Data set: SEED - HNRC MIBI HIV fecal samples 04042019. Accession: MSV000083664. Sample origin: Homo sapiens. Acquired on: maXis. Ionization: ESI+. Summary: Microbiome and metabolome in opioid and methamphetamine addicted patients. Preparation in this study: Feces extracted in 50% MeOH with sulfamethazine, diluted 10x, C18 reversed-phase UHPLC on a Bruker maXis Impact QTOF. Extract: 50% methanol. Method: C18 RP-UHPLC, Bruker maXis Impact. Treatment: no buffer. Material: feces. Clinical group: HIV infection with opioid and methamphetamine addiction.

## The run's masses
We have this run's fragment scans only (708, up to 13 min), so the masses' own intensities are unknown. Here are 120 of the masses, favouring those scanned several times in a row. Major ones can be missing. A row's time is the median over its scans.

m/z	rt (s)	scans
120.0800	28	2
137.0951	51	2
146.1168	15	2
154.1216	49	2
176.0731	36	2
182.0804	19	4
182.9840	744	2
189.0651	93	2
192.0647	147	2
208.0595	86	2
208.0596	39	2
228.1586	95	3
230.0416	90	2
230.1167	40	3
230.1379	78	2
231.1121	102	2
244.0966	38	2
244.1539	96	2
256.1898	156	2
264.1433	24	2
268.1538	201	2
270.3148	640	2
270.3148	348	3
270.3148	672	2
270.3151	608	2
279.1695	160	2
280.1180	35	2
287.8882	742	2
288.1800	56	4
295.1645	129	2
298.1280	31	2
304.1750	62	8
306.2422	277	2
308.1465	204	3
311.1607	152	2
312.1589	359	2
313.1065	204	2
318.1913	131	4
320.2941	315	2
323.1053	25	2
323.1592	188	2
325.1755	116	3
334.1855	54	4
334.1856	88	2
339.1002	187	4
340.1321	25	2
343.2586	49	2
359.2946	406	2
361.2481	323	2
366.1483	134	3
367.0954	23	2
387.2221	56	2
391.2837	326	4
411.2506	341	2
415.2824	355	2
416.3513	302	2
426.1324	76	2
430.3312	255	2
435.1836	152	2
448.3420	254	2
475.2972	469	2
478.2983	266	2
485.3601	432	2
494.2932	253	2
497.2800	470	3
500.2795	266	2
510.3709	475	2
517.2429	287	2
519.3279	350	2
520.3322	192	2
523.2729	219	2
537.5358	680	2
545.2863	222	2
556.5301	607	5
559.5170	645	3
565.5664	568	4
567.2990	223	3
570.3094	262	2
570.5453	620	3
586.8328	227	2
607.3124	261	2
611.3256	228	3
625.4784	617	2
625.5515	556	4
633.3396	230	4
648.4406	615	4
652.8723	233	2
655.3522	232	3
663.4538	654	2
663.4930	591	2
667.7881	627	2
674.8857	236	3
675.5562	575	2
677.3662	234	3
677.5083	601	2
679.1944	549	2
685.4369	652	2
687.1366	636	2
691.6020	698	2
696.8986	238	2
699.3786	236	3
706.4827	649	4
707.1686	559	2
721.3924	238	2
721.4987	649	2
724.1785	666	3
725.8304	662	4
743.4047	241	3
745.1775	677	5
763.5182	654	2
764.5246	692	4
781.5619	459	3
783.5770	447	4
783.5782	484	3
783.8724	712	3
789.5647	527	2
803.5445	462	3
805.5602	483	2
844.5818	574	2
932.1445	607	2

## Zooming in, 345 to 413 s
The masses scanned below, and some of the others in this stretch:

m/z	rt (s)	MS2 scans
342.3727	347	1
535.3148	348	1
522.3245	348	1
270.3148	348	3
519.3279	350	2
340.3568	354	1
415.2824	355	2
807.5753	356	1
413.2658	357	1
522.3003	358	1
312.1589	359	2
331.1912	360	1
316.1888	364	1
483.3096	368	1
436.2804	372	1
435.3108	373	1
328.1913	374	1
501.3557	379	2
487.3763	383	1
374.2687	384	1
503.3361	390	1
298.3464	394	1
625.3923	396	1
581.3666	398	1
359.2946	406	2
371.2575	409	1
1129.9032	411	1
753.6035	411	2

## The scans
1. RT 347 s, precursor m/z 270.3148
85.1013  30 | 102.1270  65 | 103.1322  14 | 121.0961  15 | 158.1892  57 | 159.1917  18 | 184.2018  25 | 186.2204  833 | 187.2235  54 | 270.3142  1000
Ion formula C18H40N+; adduct and structure open. Estimated probability 1.00.
Peak assignments: 102.1270 C6H16N+ (C12H24 lost); 158.1892 C10H24N+ (C8H16 lost); 186.2204 C12H28N+ (C6H12 lost); 270.3142 C18H40N+ precursor

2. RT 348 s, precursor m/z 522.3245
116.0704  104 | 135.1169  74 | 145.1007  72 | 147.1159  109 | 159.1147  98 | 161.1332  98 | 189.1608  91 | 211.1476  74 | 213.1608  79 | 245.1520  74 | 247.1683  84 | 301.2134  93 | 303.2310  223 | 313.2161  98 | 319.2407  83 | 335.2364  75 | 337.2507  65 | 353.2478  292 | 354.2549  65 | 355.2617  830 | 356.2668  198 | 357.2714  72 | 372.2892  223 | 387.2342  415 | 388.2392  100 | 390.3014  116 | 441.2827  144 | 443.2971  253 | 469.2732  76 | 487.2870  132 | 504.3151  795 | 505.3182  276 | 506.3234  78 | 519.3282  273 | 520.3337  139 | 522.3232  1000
Neutral losses: H2O + NH3 to 487.2870. Small ions: 147.1159 C11H15+, 145.1007 C11H13+, 135.1169 C10H15+, 116.0704 C5H10NO2+.

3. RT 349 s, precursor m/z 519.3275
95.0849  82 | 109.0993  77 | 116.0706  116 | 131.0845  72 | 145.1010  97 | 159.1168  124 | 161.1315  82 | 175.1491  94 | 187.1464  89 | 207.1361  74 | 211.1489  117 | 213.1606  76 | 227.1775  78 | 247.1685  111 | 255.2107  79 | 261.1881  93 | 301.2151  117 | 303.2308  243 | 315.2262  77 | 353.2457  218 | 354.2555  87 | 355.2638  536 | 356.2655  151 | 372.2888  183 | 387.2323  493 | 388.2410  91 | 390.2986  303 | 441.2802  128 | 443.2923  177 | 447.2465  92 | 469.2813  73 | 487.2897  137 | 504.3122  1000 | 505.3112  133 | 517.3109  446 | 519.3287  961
Tentative composition C30H47O7+. This scan alone may not settle the call.

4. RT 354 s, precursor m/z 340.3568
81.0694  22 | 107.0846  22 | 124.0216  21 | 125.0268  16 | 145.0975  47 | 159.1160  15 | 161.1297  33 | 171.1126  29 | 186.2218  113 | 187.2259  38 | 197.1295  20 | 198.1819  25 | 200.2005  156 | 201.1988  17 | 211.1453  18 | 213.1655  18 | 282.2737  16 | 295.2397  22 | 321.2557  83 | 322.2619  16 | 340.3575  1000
Tentative composition C22H46NO+.

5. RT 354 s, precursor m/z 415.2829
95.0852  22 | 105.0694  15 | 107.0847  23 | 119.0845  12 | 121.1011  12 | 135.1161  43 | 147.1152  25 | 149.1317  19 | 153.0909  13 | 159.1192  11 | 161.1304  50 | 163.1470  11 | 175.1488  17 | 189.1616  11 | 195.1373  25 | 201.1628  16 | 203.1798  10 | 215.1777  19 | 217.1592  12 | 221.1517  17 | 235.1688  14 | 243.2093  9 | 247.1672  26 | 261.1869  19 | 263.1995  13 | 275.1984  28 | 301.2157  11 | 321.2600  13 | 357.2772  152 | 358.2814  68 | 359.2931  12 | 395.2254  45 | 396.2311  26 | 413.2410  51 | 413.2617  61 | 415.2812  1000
Ion formula C24H40NaO4+; adduct and structure open. Estimated probability 1.00.
Peak assignments: 95.0852 C7H11+; 105.0694 C8H9+; 107.0847 C8H11+; 119.0845 C9H11+; 121.1011 C9H13+; 135.1161 C10H15+; 147.1152 C11H15+; 149.1317 C11H17+; 153.0909 C9H13O2+; 163.1470 C12H19+; 189.1616 C14H21+; 195.1373 C12H19O2+; 201.1628 C15H21+; 215.1777 C16H23+; 221.1517 C14H21O2+ (C10H19NaO2 lost); 235.1688 C15H23O2+ (C9H17NaO2 lost); 243.2093 C18H27+ (C6H13NaO4 lost); 247.1672 C16H23O2+ (C8H17NaO2 lost); 263.1995 C17H27O2+ (C7H13NaO2 lost); 275.1984 C18H27O2+ (C6H13NaO2 lost); 301.2157 C20H29O2+; 357.2772 C24H37O2+; 415.2812 C24H40NaO4+ precursor

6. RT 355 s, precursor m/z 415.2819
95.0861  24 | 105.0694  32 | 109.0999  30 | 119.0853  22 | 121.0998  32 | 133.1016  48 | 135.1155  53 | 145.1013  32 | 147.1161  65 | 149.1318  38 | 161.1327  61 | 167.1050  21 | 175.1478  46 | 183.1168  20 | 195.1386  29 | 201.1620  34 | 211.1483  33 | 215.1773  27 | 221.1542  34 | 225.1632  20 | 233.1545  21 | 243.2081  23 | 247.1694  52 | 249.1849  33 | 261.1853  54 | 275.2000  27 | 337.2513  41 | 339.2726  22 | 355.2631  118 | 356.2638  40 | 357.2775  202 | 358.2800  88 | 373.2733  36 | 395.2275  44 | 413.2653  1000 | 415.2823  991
Ion formula C24H40NaO4+; adduct and structure open.

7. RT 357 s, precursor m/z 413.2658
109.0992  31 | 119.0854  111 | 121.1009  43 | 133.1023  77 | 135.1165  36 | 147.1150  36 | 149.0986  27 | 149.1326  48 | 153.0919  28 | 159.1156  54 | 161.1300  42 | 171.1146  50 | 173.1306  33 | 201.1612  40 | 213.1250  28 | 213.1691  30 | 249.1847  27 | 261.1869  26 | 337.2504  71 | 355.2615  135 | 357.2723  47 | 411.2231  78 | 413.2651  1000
Ion C24H38NaO4+, likely [M+Na]+ of C24H38O4; structure open. Estimated probability 0.85.
Peak assignments: 119.0854 C9H11+; 121.1009 C9H13+; 135.1165 C10H15+; 147.1150 C11H15+; 149.1326 C11H17+; 159.1156 C12H15+; 173.1306 C13H17+; 249.1847 C16H25O2+ (C8H13NaO2 lost); 337.2504 C24H33O+; 355.2615 C24H35O2+; 357.2723 C22H38NaO2+ (C2O2 lost); 413.2651 C24H38NaO4+ precursor
Possible structures for C24H38O4 [M+Na]+ (probability): 3a,7k-chenodeoxy-cholic-acid, CC(CCC(=O)O)C1CCC2C3C(=O)CC4CC(O)CCC4(C)C3CCC12C: 14%; 12-Ketolithocholic acid, CC(CCC(=O)O)C1CCC2C3CCC4CC(O)CCC4(C)C3CC(=O)C12C: 10%; 3beta,6beta-Dihydroxychol-4-en-24-oic Acid, CC(CCC(=O)O)C1CCC2C3CC(O)C4=CC(O)CCC4(C)C3CCC12C: 5%; something else: 71%

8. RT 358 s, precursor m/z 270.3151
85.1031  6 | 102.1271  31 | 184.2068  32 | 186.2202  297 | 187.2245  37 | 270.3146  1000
Ion formula C18H40N+; adduct and structure open. Estimated probability 1.00.
Peak assignments: 102.1271 C6H16N+ (C12H24 lost); 186.2202 C12H28N+ (C6H12 lost); 270.3146 C18H40N+ precursor

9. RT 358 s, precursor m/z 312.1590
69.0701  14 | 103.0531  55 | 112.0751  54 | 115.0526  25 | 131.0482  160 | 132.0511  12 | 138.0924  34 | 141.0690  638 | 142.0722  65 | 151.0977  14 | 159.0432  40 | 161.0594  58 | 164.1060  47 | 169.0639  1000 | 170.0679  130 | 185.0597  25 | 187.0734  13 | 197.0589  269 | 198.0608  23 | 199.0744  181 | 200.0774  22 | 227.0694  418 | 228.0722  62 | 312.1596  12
Ion formula C19H22NO3+; adduct and structure open. Estimated probability 1.00.
Peak assignments: 103.0531 C8H7+; 112.0751 C6H10NO+; 131.0482 C9H7O+ (C10H15NO2 lost); 141.0690 C11H9+ (C8H13NO3 lost); 161.0594 C10H9O2+ (C9H13NO lost); 164.1060 C10H14NO+ (C9H8O2 lost); 169.0639 C12H9O+ (C7H13NO2 lost); 197.0589 C13H9O2+ (C6H13NO lost); 199.0744 C13H11O2+ (C6H11NO lost); 227.0694 C14H11O3+ (C5H11N lost); 312.1596 C19H22NO3+ precursor

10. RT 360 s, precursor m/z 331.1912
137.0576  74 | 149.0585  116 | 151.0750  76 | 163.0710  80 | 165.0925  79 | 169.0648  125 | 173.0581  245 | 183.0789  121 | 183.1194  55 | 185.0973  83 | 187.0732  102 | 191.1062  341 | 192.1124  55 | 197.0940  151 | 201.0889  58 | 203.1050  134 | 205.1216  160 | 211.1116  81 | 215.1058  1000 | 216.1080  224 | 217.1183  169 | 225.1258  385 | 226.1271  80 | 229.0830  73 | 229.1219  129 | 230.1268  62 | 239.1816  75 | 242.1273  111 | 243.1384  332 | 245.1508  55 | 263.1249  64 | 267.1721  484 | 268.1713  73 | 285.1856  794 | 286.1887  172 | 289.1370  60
Tentatively Carnosol, CC(C)c1cc2c(c(O)c1O)C13CCCC(C)(C)C1CC2OC3=O (C20H26O4, [M+H]+). Estimated probability 0.63. Class: Prenol lipids.
Peak assignments: 149.0585 C9H9O2+ (C11H18O2 lost); 151.0750 C9H11O2+ (C11H16O2 lost); 169.0648 C12H9O+ (C8H18O3 lost); 173.0581 C11H9O2+ (C9H18O2 lost); 183.0789 C13H11O+ (C7H16O3 lost); 187.0732 C12H11O2+ (C8H16O2 lost); 191.1062 C12H15O2+ (C8H12O2 lost); 197.0940 C14H13O+ (C6H14O3 lost); 201.0889 C13H13O2+ (C7H14O2 lost); 203.1050 C13H15O2+ (C7H12O2 lost); 205.1216 C13H17O2+ (C7H10O2 lost); 211.1116 C15H15O+ (C5H12O3 lost); 215.1058 C14H15O2+ (C6H12O2 lost); 225.1258 C16H17O+ (C4H10O3 lost); 229.1219 C15H17O2+ (C5H10O2 lost); 242.1273 C16H18O2+•; 245.1508 C16H21O2+ (C4H6O2 lost); 263.1249 C15H19O4+ (C5H8 lost); 267.1721 C19H23O+ (CH2O2 + H2O lost)
Possible structures for C20H26O4 [M+H]+ (probability): Carnosol, CC(C)c1cc2c(c(O)c1O)C13CCCC(C)(C)C1CC2OC3=O: 63%; CC(C)c1cc2c(c(O)c1O)C1C3CCC(C)(C)C1CC2OC3=O: 5%; CC(C)c1cc(O)c2c(c1O)C1CC3C(C)(C)CCCC23C(=O)O1: 4%; CC(C)C1=CC(=O)C2=C(CCC3C(C)(C)CCCC23C(=O)O)C1=O: 3%; something else: 25%

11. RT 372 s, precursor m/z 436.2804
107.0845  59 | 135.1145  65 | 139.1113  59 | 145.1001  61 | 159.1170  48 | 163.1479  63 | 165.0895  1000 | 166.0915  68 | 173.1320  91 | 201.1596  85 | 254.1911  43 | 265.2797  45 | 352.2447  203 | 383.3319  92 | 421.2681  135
Small ions: 173.1320 C13H17+, 163.1479 C12H19+, 145.1001 C11H13+, 139.1113 C9H15O+, 107.0845 C8H11+.

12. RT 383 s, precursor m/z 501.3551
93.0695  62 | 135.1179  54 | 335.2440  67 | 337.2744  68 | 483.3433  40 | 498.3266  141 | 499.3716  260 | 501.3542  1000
Neutral losses: H2O to 483.3433. Small ions: 93.0695 C7H9+.

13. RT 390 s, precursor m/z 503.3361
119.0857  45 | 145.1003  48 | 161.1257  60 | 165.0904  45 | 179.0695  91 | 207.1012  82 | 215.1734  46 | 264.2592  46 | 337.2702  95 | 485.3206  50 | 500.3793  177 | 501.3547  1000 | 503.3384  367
Tentative composition C28H48NaO6+. This scan alone may not settle the call. Much of the strong signal is not assigned to this ion.

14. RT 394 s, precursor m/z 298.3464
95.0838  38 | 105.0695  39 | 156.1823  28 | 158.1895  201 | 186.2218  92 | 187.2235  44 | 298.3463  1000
Ion formula C20H44N+; adduct and structure open. This scan alone may not settle the call.

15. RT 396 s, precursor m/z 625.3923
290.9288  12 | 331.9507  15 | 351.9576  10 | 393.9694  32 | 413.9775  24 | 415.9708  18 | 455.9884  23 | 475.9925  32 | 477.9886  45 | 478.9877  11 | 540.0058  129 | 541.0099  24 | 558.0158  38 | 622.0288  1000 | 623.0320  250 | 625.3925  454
Ion formula C32H58NaO10+; adduct and structure open. This ion alone may not settle the call. Much of the strong signal is not assigned to this ion.

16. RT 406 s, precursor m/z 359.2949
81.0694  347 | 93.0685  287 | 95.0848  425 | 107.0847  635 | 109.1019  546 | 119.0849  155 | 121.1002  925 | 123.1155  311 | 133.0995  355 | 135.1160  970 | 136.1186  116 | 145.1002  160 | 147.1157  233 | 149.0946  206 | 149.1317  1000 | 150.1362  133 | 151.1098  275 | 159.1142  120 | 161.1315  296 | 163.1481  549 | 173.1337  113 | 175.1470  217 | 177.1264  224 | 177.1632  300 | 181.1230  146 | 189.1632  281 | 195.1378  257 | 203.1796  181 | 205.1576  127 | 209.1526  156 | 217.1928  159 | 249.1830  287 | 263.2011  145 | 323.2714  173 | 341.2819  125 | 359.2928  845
Putatively Lithocholic acid (C24H40O3, [M+H-H2O]+): CC(CCC(=O)O)C1CCC2C3CCC4CC(O)CCC4(C)C3CCC12C.
Peak assignments: 81.0694 C6H9+; 93.0685 C7H9+; 95.0848 C7H11+; 107.0847 C8H11+; 119.0849 C9H11+; 121.1002 C9H13+; 123.1155 C9H15+; 133.0995 C10H13+; 135.1160 C10H15+; 145.1002 C11H13+; 147.1157 C11H15+; 149.0946 C10H13O+; 149.1317 C11H17+; 161.1315 C12H17+ (C12H22O2 lost); 163.1481 C12H19+ (C12H20O2 lost); 175.1470 C13H19+ (C11H20O2 lost); 177.1264 C12H17O+ (C12H22O lost); 177.1632 C13H21+ (C11H18O2 lost); 189.1632 C14H21+ (C10H18O2 lost); 195.1378 C12H19O2+ (C12H20 lost); 205.1576 C14H21O+ (C10H18O lost); 209.1526 C13H21O2+ (C11H18 lost); 217.1928 C16H25+ (C8H14O2 lost); 249.1830 C16H25O2+ (C8H14 lost); 323.2714 C24H35+ (2 H2O lost); 341.2819 C24H37O+ (H2O lost); 359.2928 C24H39O2+ precursor

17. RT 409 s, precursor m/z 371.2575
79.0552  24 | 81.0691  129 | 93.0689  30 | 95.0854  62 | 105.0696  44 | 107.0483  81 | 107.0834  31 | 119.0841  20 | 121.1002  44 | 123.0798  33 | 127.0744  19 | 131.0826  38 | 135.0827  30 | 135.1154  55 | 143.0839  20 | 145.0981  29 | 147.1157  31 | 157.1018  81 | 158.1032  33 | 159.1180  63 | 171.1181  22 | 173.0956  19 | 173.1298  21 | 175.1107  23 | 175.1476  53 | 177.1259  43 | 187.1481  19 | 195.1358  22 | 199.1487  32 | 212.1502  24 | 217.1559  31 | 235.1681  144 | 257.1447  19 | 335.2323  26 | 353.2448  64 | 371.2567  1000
Ion C24H35O3+, likely [M+H]+ of C24H34O3; structure open. Estimated probability 0.73.
Peak assignments: 81.0691 C6H9+; 93.0689 C7H9+; 95.0854 C7H11+; 105.0696 C8H9+; 107.0483 C7H7O+; 119.0841 C9H11+; 121.1002 C9H13+; 123.0798 C8H11O+; 127.0744 C7H11O2+; 135.1154 C10H15+; 143.0839 C11H11+; 147.1157 C11H15+; 173.0956 C12H13O+ (C12H22O2 lost); 175.1107 C12H15O+ (C12H20O2 lost); 175.1476 C13H19+ (C11H16O3 lost); 177.1259 C12H17O+ (C12H18O2 lost); 187.1481 C14H19+ (C10H16O3 lost); 195.1358 C12H19O2+ (C12H16O lost); 235.1681 C15H23O2+ (C9H12O lost); 353.2448 C24H33O2+ (H2O lost); 371.2567 C24H35O3+ precursor
Possible structures for C24H34O3 [M+H]+ (probability): CC(CCC(=O)O)C1CCC2C3C(=O)C=C4C=CCCC4(C)C3CCC12C (in silico): 11%; CC12CCC(O)CC1=CC(=O)C1C2CCC2(C)C1CC(O)C2C1=CCCC1: 10%; CC(CCC(=O)O)C1CCC2C3=CC=C4CC(=O)CCC4(C)C3CCC21C: 6%; something else: 73%

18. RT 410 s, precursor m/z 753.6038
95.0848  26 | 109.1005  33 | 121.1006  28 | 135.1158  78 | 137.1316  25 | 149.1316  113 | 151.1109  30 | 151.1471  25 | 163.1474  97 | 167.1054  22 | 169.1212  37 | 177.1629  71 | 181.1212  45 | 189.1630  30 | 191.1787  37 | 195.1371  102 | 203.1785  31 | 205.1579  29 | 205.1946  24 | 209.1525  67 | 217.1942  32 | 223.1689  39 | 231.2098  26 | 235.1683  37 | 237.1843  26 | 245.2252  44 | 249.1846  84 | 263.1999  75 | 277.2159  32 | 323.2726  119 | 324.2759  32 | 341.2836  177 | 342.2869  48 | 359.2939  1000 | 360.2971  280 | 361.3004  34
Comes out with scan 16, and the two masses fit one molecule, C24H40O3, as [M+H-H2O]+ there and [2M+H]+ here. The ion is then C48H81O6+.
Peak assignments: 135.1158 C10H15+; 149.1316 C11H17+; 163.1474 C12H19+; 177.1629 C13H21+; 181.1212 C11H17O2+; 195.1371 C12H19O2+; 209.1525 C13H21O2+; 245.2252 C18H29+; 249.1846 C16H25O2+; 263.1999 C17H27O2+; 323.2726 C24H35+; 341.2836 C24H37O+; 359.2939 C24H39O2+

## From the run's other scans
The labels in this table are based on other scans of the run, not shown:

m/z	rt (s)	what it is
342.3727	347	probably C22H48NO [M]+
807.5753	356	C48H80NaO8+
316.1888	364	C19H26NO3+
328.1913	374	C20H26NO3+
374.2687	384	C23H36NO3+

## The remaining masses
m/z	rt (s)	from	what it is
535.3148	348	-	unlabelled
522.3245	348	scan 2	unlabelled
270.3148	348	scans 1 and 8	C18H40N+
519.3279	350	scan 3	tentatively C30H47O7+
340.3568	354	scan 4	tentatively C22H46NO+
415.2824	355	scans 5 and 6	C24H40NaO4+
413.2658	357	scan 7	probably C24H38O4 [M+Na]+
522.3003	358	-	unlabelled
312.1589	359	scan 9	C19H22NO3+
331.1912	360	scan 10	tentatively Carnosol, C20H26O4 [M+H]+
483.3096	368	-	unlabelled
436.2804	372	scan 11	unlabelled
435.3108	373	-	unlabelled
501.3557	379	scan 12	unlabelled
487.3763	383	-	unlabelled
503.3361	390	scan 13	tentatively C28H48NaO6+ (the spectrum may be mixed)
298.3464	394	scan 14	probably C20H44N+
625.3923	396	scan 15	probably C32H58NaO10+ (the spectrum may be mixed)
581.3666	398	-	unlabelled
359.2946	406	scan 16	putatively Lithocholic acid, C24H40O3 [M+H-H2O]+
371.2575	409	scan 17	probably C24H34O3 [M+H]+
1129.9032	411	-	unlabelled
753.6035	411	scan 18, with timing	probably [2M+H]+ of the molecule that gives 359.2946 (putatively Lithocholic acid)

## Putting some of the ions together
- At 406 s, 2 masses probably come from one molecule, putatively Lithocholic acid (C24H40O3): 359.2946 [M+H-H2O]+ and 753.6035 [2M+H]+.